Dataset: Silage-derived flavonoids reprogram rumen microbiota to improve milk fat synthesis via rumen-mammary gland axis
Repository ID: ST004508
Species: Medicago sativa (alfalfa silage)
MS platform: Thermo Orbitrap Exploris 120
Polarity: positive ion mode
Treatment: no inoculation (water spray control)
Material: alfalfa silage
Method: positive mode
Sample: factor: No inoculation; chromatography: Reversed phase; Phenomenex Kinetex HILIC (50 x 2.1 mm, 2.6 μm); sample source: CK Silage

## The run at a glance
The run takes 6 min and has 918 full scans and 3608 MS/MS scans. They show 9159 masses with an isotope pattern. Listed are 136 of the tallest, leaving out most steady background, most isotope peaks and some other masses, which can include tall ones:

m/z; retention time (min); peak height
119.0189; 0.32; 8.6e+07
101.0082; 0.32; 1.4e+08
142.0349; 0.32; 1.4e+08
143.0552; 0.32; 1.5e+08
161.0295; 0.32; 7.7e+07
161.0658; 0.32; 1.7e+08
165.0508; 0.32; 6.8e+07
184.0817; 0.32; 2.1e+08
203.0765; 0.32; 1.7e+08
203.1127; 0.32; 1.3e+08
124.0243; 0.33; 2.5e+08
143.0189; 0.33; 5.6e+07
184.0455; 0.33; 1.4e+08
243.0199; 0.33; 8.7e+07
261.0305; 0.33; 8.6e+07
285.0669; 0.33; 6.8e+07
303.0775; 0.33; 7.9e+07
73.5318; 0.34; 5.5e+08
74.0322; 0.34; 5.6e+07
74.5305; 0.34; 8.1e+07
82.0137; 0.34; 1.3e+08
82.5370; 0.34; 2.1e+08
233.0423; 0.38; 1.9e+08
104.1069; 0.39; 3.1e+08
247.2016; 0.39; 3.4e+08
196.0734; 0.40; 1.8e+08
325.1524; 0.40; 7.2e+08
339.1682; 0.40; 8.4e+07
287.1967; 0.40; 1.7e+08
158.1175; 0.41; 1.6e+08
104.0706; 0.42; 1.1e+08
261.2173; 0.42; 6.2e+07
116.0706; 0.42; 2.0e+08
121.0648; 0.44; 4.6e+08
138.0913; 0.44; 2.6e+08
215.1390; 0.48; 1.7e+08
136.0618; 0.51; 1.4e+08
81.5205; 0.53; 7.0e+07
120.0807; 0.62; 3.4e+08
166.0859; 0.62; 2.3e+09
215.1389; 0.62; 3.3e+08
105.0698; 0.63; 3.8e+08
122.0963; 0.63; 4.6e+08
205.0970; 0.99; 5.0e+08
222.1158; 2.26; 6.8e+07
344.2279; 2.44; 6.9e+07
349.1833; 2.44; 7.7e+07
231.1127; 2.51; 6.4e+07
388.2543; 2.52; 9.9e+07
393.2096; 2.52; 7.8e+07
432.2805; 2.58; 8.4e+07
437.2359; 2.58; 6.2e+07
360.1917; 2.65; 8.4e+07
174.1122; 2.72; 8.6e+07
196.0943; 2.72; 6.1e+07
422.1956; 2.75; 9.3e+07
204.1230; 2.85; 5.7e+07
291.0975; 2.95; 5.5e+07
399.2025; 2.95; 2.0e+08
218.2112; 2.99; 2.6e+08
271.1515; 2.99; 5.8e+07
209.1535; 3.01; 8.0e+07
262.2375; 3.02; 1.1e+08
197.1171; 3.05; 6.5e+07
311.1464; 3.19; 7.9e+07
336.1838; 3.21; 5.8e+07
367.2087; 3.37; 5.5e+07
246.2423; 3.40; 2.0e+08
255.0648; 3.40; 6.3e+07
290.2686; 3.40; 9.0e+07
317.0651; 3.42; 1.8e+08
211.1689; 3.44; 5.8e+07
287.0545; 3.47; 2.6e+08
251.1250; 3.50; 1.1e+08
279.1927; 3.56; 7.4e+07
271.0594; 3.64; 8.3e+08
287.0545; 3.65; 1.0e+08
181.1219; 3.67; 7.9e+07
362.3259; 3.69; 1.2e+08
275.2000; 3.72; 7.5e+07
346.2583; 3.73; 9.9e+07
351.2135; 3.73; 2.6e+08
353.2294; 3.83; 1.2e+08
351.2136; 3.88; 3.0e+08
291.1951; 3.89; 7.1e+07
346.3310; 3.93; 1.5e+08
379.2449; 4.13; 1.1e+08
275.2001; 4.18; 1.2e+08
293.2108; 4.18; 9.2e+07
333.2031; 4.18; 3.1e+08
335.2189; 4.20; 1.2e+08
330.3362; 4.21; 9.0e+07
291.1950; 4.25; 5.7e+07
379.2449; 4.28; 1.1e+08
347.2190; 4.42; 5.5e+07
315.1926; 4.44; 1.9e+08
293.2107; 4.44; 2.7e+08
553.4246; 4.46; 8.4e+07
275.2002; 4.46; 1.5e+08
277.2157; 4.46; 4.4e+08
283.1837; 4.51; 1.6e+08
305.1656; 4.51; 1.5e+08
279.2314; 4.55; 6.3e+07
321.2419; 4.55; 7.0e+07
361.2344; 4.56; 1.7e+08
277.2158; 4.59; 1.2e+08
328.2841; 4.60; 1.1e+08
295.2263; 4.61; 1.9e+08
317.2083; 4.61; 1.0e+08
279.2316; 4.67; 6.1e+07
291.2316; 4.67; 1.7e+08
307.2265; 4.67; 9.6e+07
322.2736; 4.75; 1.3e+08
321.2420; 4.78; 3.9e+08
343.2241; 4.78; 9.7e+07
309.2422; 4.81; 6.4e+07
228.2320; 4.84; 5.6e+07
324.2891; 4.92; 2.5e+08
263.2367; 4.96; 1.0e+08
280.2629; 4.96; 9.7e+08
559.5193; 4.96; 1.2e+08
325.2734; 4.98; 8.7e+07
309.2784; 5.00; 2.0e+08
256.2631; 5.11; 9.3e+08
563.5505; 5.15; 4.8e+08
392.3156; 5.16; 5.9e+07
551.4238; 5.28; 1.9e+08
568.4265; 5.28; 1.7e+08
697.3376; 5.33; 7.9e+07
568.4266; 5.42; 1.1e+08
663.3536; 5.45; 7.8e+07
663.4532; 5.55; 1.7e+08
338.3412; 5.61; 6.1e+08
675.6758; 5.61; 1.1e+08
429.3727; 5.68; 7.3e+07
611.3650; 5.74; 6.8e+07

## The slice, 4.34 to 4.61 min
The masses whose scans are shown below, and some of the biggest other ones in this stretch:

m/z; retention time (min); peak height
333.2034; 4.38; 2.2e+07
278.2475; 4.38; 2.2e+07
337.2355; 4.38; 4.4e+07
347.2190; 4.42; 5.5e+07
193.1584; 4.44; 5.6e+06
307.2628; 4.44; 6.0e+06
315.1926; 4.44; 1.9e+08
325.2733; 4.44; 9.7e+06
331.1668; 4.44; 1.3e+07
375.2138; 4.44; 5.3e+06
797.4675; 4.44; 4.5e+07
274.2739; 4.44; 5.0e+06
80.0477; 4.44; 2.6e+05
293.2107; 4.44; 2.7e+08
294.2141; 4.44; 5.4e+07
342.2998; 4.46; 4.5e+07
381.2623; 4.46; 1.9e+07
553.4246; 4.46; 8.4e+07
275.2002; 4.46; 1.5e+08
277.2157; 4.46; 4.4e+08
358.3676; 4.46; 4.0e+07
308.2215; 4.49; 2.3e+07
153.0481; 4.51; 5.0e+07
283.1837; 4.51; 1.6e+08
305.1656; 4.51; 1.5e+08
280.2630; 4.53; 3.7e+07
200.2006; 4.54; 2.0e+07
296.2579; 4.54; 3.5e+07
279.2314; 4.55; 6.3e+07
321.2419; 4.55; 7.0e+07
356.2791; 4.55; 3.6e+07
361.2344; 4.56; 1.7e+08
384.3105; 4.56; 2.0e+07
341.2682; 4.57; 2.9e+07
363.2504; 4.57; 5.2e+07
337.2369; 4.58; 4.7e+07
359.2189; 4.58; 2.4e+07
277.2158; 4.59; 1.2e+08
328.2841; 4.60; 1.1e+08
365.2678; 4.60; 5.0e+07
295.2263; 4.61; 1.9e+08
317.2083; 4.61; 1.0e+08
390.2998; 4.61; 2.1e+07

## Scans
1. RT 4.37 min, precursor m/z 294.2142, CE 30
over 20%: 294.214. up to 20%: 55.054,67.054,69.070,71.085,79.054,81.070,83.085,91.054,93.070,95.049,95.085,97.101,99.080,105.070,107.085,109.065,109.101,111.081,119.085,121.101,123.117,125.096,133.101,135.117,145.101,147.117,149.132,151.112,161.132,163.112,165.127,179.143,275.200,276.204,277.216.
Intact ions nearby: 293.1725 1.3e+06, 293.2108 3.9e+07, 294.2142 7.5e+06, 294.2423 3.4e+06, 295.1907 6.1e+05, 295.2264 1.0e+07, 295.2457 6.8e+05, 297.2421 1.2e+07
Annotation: The ion is C18H29O3+. What was isolated is the M+1 isotope of that ion. (p = 0.98)

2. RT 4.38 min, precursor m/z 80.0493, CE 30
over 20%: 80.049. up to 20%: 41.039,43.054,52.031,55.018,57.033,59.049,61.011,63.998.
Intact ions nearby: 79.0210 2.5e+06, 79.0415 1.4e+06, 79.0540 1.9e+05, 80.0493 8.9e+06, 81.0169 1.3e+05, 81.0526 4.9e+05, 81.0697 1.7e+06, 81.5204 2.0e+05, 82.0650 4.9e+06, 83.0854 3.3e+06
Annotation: Ion formula probably C5H6N+.

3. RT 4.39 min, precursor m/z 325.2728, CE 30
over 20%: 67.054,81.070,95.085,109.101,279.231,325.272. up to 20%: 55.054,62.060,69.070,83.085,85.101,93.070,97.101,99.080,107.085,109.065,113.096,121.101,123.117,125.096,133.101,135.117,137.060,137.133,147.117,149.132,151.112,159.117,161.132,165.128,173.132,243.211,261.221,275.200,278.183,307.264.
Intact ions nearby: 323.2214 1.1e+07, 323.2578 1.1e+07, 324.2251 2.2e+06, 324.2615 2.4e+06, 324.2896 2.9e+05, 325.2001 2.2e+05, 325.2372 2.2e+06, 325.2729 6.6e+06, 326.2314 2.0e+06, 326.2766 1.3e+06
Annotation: Likely formula C20H36O3 ([M+H]+, ion C20H37O3+). (p = 0.84).
Assigned peaks: 325.272 = C20H37O3+ (precursor); 307.264 = C20H35O2+; 279.231 = C18H31O2+; 261.221 = C18H29O+; 243.211 = C18H27+; 173.132 = C13H17+; 165.128 = C11H17O+; 161.132 = C12H17+; 159.117 = C12H15+; 151.112 = C10H15O+; 149.132 = C11H17+; 147.117 = C11H15+; 137.133 = C10H17+; 137.060 = C8H9O2+; 135.117 = C10H15+; 133.101 = C10H13+; 125.096 = C8H13O+; 123.117 = C9H15+; 121.101 = C9H13+; 113.096 = C7H13O+; 109.101 = C8H13+; 109.065 = C7H9O+; 107.085 = C8H11+; 99.080 = C6H11O+; 97.101 = C7H13+; 95.085 = C7H11+; 93.070 = C7H9+; 85.101 = C6H13+; 83.085 = C6H11+; 81.070 = C6H9+; 69.070 = C5H9+; 67.054 = C5H7+; 55.054 = C4H7+

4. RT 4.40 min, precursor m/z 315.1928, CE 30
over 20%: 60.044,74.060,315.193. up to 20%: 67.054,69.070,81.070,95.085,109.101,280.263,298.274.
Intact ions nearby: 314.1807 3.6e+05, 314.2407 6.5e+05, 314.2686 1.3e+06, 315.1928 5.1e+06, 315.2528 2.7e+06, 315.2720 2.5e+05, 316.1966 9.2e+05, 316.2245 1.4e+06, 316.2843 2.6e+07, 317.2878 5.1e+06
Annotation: The ion is C18H28NaO3+. This ion alone may not settle the call. Some main peaks are unassigned, so the spectrum may be mixed.

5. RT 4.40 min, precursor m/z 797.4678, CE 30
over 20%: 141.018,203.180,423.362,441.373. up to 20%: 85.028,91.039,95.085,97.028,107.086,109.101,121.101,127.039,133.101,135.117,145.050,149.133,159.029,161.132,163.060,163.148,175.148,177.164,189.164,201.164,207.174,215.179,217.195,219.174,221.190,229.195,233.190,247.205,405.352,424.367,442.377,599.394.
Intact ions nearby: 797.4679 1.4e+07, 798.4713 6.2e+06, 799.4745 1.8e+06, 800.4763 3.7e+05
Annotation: Tentatively Soyasaponin III, CC1(C)CC(O)C2(C)CCC3(C)C(=CCC4C5(C)CCC(OC6OC(C(=O)O)C(O)C(O)C6OC6OC(CO)C(O)C(O)C6O)C(C)(CO)C5CCC43C)C2C1 or a related isomer (C42H68O14, [M+H]+). (p = 0.52).
Assigned peaks: 599.394 = C36H55O7+; 441.373 = C30H49O2+; 423.362 = C30H47O+; 405.352 = C30H45+; 247.205 = C17H27O+; 233.190 = C16H25O+; 229.195 = C17H25+; 221.190 = C15H25O+; 219.174 = C15H23O+; 217.195 = C16H25+; 215.179 = C16H23+; 207.174 = C14H23O+; 203.180 = C15H23+; 201.164 = C15H21+; 189.164 = C14H21+; 177.164 = C13H21+; 175.148 = C13H19+; 163.148 = C12H19+; 163.060 = C6H11O5+; 161.132 = C12H17+; 159.029 = C6H7O5+; 149.133 = C11H17+; 145.050 = C6H9O4+; 141.018 = C6H5O4+; 135.117 = C10H15+; 133.101 = C10H13+; 127.039 = C6H7O3+; 121.101 = C9H13+; 109.101 = C8H13+; 107.086 = C8H11+; 97.028 = C5H5O2+; 95.085 = C7H11+; 91.039 = C3H7O3+; 85.028 = C4H5O2+
Structure candidates for C42H68O14 [M+H]+, most likely first: Soyasaponin III, CC1(C)CC(O)C2(C)CCC3(C)C(=CCC4C5(C)CCC(OC6OC(C(=O)O)C(O)C(O)C6OC6OC(CO)C(O)C(O)C6O)C(C)(CO)C5CCC43C)C2C1, p=29%; none of these, p=71%

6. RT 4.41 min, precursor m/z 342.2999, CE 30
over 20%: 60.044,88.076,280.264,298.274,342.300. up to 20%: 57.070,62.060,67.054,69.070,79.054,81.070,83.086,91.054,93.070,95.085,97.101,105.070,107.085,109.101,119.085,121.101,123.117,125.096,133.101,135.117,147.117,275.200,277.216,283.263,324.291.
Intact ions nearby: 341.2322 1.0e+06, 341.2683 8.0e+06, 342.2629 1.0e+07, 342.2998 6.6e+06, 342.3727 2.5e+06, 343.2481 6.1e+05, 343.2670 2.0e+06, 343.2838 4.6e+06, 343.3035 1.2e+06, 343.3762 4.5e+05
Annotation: Ion formula probably C20H40NO3+. (p = 0.81) The spectrum may be mixed.
Assigned peaks: 342.300 = C20H40NO3+ (precursor); 324.291 = C20H38NO2+; 298.274 = C18H36NO2+; 283.263 = C18H35O2+; 280.264 = C18H34NO+; 147.117 = C11H15+; 135.117 = C10H15+; 133.101 = C10H13+; 125.096 = C8H13O+; 123.117 = C9H15+; 121.101 = C9H13+; 119.085 = C9H11+; 109.101 = C8H13+; 107.085 = C8H11+; 105.070 = C8H9+; 97.101 = C7H13+; 95.085 = C7H11+; 93.070 = C7H9+; 91.054 = C7H7+; 88.076 = C4H10NO+; 83.086 = C6H11+; 81.070 = C6H9+; 79.054 = C6H7+; 69.070 = C5H9+; 67.054 = C5H7+; 62.060 = C2H8NO+; 60.044 = C2H6NO+; 57.070 = C4H9+

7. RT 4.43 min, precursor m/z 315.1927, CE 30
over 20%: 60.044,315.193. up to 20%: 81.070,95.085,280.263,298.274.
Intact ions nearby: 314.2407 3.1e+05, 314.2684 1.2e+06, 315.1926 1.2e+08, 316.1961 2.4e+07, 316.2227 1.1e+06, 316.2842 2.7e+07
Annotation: The ion is C18H28NaO3+. This ion alone may not settle the call. Some main peaks are unassigned, so the spectrum may be mixed.

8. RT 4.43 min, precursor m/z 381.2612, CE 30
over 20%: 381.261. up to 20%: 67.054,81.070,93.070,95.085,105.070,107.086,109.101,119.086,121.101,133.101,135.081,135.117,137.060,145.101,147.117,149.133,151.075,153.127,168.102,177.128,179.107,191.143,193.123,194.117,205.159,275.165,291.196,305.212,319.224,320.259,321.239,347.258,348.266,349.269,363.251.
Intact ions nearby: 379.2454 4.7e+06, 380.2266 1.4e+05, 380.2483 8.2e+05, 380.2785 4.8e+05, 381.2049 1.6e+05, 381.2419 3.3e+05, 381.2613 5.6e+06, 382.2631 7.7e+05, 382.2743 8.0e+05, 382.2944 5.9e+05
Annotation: Mass differences fit H2O to 363.251. Low-mass fragments fit 153.127 C10H17O+, 149.133 C11H17+, 147.117 C11H15+, 145.101 C11H13+, 135.117 C10H15+, 135.081 C9H11O+, 133.101 C10H13+, 121.101 C9H13+, 119.086 C9H11+, 109.101 C8H13+, 107.086 C8H11+, 105.070 C8H9+, 95.085 C7H11+, 93.070 C7H9+, 81.070 C6H9+, 67.054 C5H7+. Formula: undetermined. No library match.

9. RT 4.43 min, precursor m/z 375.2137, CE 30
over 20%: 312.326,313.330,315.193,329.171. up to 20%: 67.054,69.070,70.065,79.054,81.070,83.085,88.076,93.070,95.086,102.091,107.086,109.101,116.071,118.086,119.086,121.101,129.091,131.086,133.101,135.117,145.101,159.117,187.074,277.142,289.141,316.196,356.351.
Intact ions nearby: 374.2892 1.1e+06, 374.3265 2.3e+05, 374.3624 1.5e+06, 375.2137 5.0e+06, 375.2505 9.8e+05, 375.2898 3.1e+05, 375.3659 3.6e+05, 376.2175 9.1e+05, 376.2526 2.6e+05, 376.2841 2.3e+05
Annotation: Mass differences fit C2H6O to 329.171, C2H4O2 to 315.193. Low-mass fragments fit 159.117 C12H15+, 133.101 C10H13+, 129.091 C7H13O2+, 121.101 C9H13+, 119.086 C9H11+, 118.086 C5H12NO2+, 116.071 C5H10NO2+, 109.101 C8H13+, 107.086 C8H11+, 102.091 C5H12NO+, 95.086 C7H11+, 93.070 C7H9+, 88.076 C4H10NO+, 83.085 C6H11+, 81.070 C6H9+, 70.065 C4H8N+, 69.070 C5H9+, 67.054 C5H7+. Formula: undetermined. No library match.

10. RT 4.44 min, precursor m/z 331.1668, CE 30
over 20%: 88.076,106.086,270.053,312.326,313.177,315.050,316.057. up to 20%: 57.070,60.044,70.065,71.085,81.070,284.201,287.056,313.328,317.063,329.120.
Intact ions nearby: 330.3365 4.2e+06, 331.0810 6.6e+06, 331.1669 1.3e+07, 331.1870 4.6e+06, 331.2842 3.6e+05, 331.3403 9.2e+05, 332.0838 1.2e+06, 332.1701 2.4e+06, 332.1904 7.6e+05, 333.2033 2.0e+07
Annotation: Comes out with scan 4, and the two masses fit one molecule, C18H28O3, as [M+Na]+ there and [M+K]+ here. From this scan alone: Low-mass fragments fit 106.086 C4H12NO2+, 88.076 C4H10NO+, 81.070 C6H9+, 71.085 C5H11+, 70.065 C4H8N+, 60.044 C2H6NO+, 57.070 C4H9+. Formula: undetermined. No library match.

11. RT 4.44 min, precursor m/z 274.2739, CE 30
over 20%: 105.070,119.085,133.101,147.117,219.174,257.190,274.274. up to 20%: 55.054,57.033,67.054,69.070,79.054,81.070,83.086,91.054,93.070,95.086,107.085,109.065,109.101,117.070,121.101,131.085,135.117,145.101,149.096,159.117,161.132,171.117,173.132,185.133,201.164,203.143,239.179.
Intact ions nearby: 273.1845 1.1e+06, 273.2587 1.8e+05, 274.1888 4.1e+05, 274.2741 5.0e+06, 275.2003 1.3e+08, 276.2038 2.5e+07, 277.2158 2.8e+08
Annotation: The ion is C16H36NO2+.

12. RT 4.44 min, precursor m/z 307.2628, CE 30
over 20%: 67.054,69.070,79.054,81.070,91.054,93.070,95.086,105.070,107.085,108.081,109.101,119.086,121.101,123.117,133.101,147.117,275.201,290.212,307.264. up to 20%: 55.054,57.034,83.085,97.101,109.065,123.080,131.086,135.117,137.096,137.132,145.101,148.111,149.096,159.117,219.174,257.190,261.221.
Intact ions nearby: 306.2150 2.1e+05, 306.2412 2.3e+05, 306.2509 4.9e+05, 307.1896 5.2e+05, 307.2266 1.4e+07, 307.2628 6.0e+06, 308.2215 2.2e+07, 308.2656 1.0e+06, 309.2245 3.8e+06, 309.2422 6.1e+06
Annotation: Likely formula C20H34O2 ([M+H]+, ion C20H35O2+). (p = 0.82) The spectrum may be mixed.
Assigned peaks: 307.264 = C20H35O2+ (precursor); 261.221 = C18H29O+; 219.174 = C15H23O+; 159.117 = C12H15+; 149.096 = C10H13O+; 147.117 = C11H15+; 145.101 = C11H13+; 137.132 = C10H17+; 137.096 = C9H13O+; 135.117 = C10H15+; 133.101 = C10H13+; 131.086 = C10H11+; 123.117 = C9H15+; 123.080 = C8H11O+; 121.101 = C9H13+; 119.086 = C9H11+; 109.101 = C8H13+; 109.065 = C7H9O+; 107.085 = C8H11+; 105.070 = C8H9+; 97.101 = C7H13+; 95.086 = C7H11+; 93.070 = C7H9+; 91.054 = C7H7+; 83.085 = C6H11+; 81.070 = C6H9+; 79.054 = C6H7+; 69.070 = C5H9+; 67.054 = C5H7+; 57.034 = C3H5O+; 55.054 = C4H7+

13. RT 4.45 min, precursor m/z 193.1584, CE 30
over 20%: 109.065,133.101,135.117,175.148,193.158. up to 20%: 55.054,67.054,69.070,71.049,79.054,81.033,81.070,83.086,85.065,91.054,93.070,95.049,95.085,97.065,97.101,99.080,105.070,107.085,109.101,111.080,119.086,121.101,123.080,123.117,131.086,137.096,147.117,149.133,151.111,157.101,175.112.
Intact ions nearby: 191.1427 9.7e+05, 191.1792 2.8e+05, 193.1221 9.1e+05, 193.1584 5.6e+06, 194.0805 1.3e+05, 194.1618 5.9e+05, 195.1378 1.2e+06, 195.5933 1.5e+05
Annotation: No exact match. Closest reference: 12-Hydroxy lauric acid, O=C(O)CCCCCCCCCCCO ([M+H-2H2O]+ 181.1587), shifted by +12.0000 (+C). Ion formula C13H21O+. The formula is firmer than the structure.
Assigned peaks: 193.158 = C13H21O+ (precursor); 175.148 = C13H19+; 151.111 = C10H15O+; 149.133 = C11H17+; 147.117 = C11H15+; 137.096 = C9H13O+; 135.117 = C10H15+; 133.101 = C10H13+; 123.117 = C9H15+; 123.080 = C8H11O+; 121.101 = C9H13+; 119.086 = C9H11+; 111.080 = C7H11O+; 109.101 = C8H13+; 109.065 = C7H9O+; 107.085 = C8H11+; 105.070 = C8H9+; 99.080 = C6H11O+; 97.101 = C7H13+; 97.065 = C6H9O+; 95.085 = C7H11+; 95.049 = C6H7O+; 93.070 = C7H9+; 91.054 = C7H7+; 85.065 = C5H9O+; 83.086 = C6H11+; 81.070 = C6H9+; 81.033 = C5H5O+; 79.054 = C6H7+; 71.049 = C4H7O+; 69.070 = C5H9+; 67.054 = C5H7+; 55.054 = C4H7+

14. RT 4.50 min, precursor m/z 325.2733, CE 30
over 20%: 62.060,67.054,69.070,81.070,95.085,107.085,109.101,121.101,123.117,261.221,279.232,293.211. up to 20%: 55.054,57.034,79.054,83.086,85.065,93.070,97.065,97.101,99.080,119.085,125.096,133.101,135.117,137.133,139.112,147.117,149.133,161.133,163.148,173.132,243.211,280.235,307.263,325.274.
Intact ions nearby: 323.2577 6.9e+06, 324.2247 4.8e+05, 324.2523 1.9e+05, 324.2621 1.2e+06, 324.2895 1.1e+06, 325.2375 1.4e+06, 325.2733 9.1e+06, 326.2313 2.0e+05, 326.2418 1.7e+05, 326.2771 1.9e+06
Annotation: The ion is C20H37O3+. (p = 0.99).
Assigned peaks: 325.274 = C20H37O3+ (precursor); 307.263 = C20H35O2+; 279.232 = C18H31O2+; 261.221 = C18H29O+; 243.211 = C18H27+; 173.132 = C13H17+; 163.148 = C12H19+; 161.133 = C12H17+; 149.133 = C11H17+; 147.117 = C11H15+; 139.112 = C9H15O+; 137.133 = C10H17+; 135.117 = C10H15+; 133.101 = C10H13+; 125.096 = C8H13O+; 123.117 = C9H15+; 121.101 = C9H13+; 119.085 = C9H11+; 109.101 = C8H13+; 107.085 = C8H11+; 99.080 = C6H11O+; 97.101 = C7H13+; 97.065 = C6H9O+; 95.085 = C7H11+; 93.070 = C7H9+; 85.065 = C5H9O+; 83.086 = C6H11+; 81.070 = C6H9+; 79.054 = C6H7+; 69.070 = C5H9+; 67.054 = C5H7+; 57.034 = C3H5O+; 55.054 = C4H7+

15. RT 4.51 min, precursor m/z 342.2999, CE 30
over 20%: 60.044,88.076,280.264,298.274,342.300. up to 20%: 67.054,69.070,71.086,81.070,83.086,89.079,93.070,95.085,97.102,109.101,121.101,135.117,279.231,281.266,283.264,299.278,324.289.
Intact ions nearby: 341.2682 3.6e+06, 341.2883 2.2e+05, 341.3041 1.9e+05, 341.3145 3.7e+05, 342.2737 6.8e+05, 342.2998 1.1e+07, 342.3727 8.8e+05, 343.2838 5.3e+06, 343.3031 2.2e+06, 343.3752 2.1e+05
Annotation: Ion formula probably C20H40NO3+. (p = 0.81).
Assigned peaks: 342.300 = C20H40NO3+ (precursor); 324.289 = C20H38NO2+; 298.274 = C18H36NO2+; 283.264 = C18H35O2+; 280.264 = C18H34NO+; 279.231 = C18H31O2+; 135.117 = C10H15+; 121.101 = C9H13+; 109.101 = C8H13+; 97.102 = C7H13+; 95.085 = C7H11+; 93.070 = C7H9+; 88.076 = C4H10NO+; 83.086 = C6H11+; 81.070 = C6H9+; 71.086 = C5H11+; 69.070 = C5H9+; 67.054 = C5H7+; 60.044 = C2H6NO+

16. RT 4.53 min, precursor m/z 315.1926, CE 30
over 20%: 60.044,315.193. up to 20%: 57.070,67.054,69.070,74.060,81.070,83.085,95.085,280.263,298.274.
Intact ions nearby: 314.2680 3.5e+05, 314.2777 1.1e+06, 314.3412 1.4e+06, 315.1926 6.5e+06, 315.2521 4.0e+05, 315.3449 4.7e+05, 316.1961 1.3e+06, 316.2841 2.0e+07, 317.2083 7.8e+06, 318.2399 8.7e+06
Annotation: The ion is C18H28NaO3+. This ion alone may not settle the call.

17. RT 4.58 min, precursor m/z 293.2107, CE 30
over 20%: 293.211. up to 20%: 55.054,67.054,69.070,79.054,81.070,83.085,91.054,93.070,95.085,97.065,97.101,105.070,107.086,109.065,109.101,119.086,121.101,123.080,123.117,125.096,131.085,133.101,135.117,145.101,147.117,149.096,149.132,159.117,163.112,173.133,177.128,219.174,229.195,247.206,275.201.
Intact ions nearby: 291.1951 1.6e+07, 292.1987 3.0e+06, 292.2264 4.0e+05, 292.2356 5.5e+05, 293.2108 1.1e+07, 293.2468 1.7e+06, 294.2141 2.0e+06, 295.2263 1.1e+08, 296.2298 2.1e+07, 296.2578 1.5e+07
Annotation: Comes out with scan 4, and together they fit one molecule, C18H28O3, as [M+Na]+ there and [M+H]+ here. That would make the ion C18H29O3+.
Assigned peaks: 293.211 = C18H29O3+ (precursor); 275.201 = C18H27O2+; 247.206 = C17H27O+; 229.195 = C17H25+; 219.174 = C15H23O+; 177.128 = C12H17O+; 173.133 = C13H17+; 163.112 = C11H15O+; 159.117 = C12H15+; 149.132 = C11H17+; 149.096 = C10H13O+; 147.117 = C11H15+; 145.101 = C11H13+; 135.117 = C10H15+; 133.101 = C10H13+; 131.085 = C10H11+; 125.096 = C8H13O+; 123.117 = C9H15+; 123.080 = C8H11O+; 121.101 = C9H13+; 119.086 = C9H11+; 109.101 = C8H13+; 109.065 = C7H9O+; 107.086 = C8H11+; 105.070 = C8H9+; 97.101 = C7H13+; 97.065 = C6H9O+; 95.085 = C7H11+; 93.070 = C7H9+; 91.054 = C7H7+; 83.085 = C6H11+; 81.070 = C6H9+; 79.054 = C6H7+; 69.070 = C5H9+; 67.054 = C5H7+; 55.054 = C4H7+

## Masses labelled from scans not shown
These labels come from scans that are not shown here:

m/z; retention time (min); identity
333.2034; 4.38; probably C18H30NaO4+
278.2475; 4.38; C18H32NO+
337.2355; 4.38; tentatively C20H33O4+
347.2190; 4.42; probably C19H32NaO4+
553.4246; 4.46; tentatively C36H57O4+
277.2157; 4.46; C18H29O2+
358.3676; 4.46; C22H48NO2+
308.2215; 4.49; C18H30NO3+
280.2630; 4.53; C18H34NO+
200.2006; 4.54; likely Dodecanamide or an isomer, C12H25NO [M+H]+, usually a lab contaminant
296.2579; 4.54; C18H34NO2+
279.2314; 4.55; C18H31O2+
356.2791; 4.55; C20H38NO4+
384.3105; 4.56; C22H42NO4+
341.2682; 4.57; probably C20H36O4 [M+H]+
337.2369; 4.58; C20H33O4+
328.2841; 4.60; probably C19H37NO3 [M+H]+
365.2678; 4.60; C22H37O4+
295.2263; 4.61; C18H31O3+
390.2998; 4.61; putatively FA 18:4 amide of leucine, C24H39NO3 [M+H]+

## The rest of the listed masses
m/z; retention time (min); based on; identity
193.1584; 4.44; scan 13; C13H21O+
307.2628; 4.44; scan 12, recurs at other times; probably C20H34O2 [M+H]+ (the spectrum may be mixed) (perhaps background, or a peak's tail)
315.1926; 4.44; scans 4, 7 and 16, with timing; probably [M+Na]+ of the molecule that gives 293.2107 (C18H28O3)
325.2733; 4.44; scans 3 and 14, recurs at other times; probably C20H36O3 [M+H]+ (perhaps background, or a peak's tail)
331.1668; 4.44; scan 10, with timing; probably [M+K]+ of the molecule that gives 293.2107 (C18H28O3)
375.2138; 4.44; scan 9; unknown
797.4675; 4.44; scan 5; tentatively Soyasaponin III or an isomer, C42H68O14 [M+H]+
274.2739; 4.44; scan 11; probably C16H36NO2+
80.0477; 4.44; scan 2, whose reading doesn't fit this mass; unknown
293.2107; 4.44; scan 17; C18H29O3+, which with 315.1926, 331.1668 and 275.2002 fits [M+H]+ of C18H28O3
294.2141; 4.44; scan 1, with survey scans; probably an isotope peak of 293.2107
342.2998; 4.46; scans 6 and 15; tentatively C20H40NO3+ (the spectrum may be mixed)
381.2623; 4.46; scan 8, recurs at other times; unknown (perhaps background, or a peak's tail)
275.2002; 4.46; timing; probably [M+H-H2O]+ of the molecule that gives 293.2107 (C18H28O3)
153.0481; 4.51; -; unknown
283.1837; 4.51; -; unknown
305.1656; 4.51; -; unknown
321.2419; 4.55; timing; probably [M+H-H2O]+ of the molecule that gives 356.2791 (C20H34O4)
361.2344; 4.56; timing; probably [M+Na]+ of the molecule that gives 356.2791 (C20H34O4)
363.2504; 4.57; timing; probably [M+Na]+ of the molecule that gives 341.2682 (C20H36O4)
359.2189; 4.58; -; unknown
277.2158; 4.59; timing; probably [M+H-H2O]+ of the molecule that gives 295.2263 (C18H30O3)
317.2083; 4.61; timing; probably [M+Na]+ of the molecule that gives 295.2263 (C18H30O3)

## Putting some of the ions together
- At 4.44 min, 4 masses probably come from one molecule, C18H28O3: 293.2107 [M+H]+, 315.1926 [M+Na]+, 331.1668 [M+K]+ and 275.2002 [M+H-H2O]+.
- At 4.55 min, 3 masses probably come from one molecule, C20H34O4: 356.2791 [M+NH4]+, 361.2344 [M+Na]+ and 321.2419 [M+H-H2O]+.
- At 4.57 min, 2 masses probably come from one molecule, C20H36O4: 341.2682 [M+H]+ and 363.2504 [M+Na]+.
- At 4.61 min, 3 masses probably come from one molecule, C18H30O3: 295.2263 [M+H]+, 317.2083 [M+Na]+ and 277.2158 [M+H-H2O]+.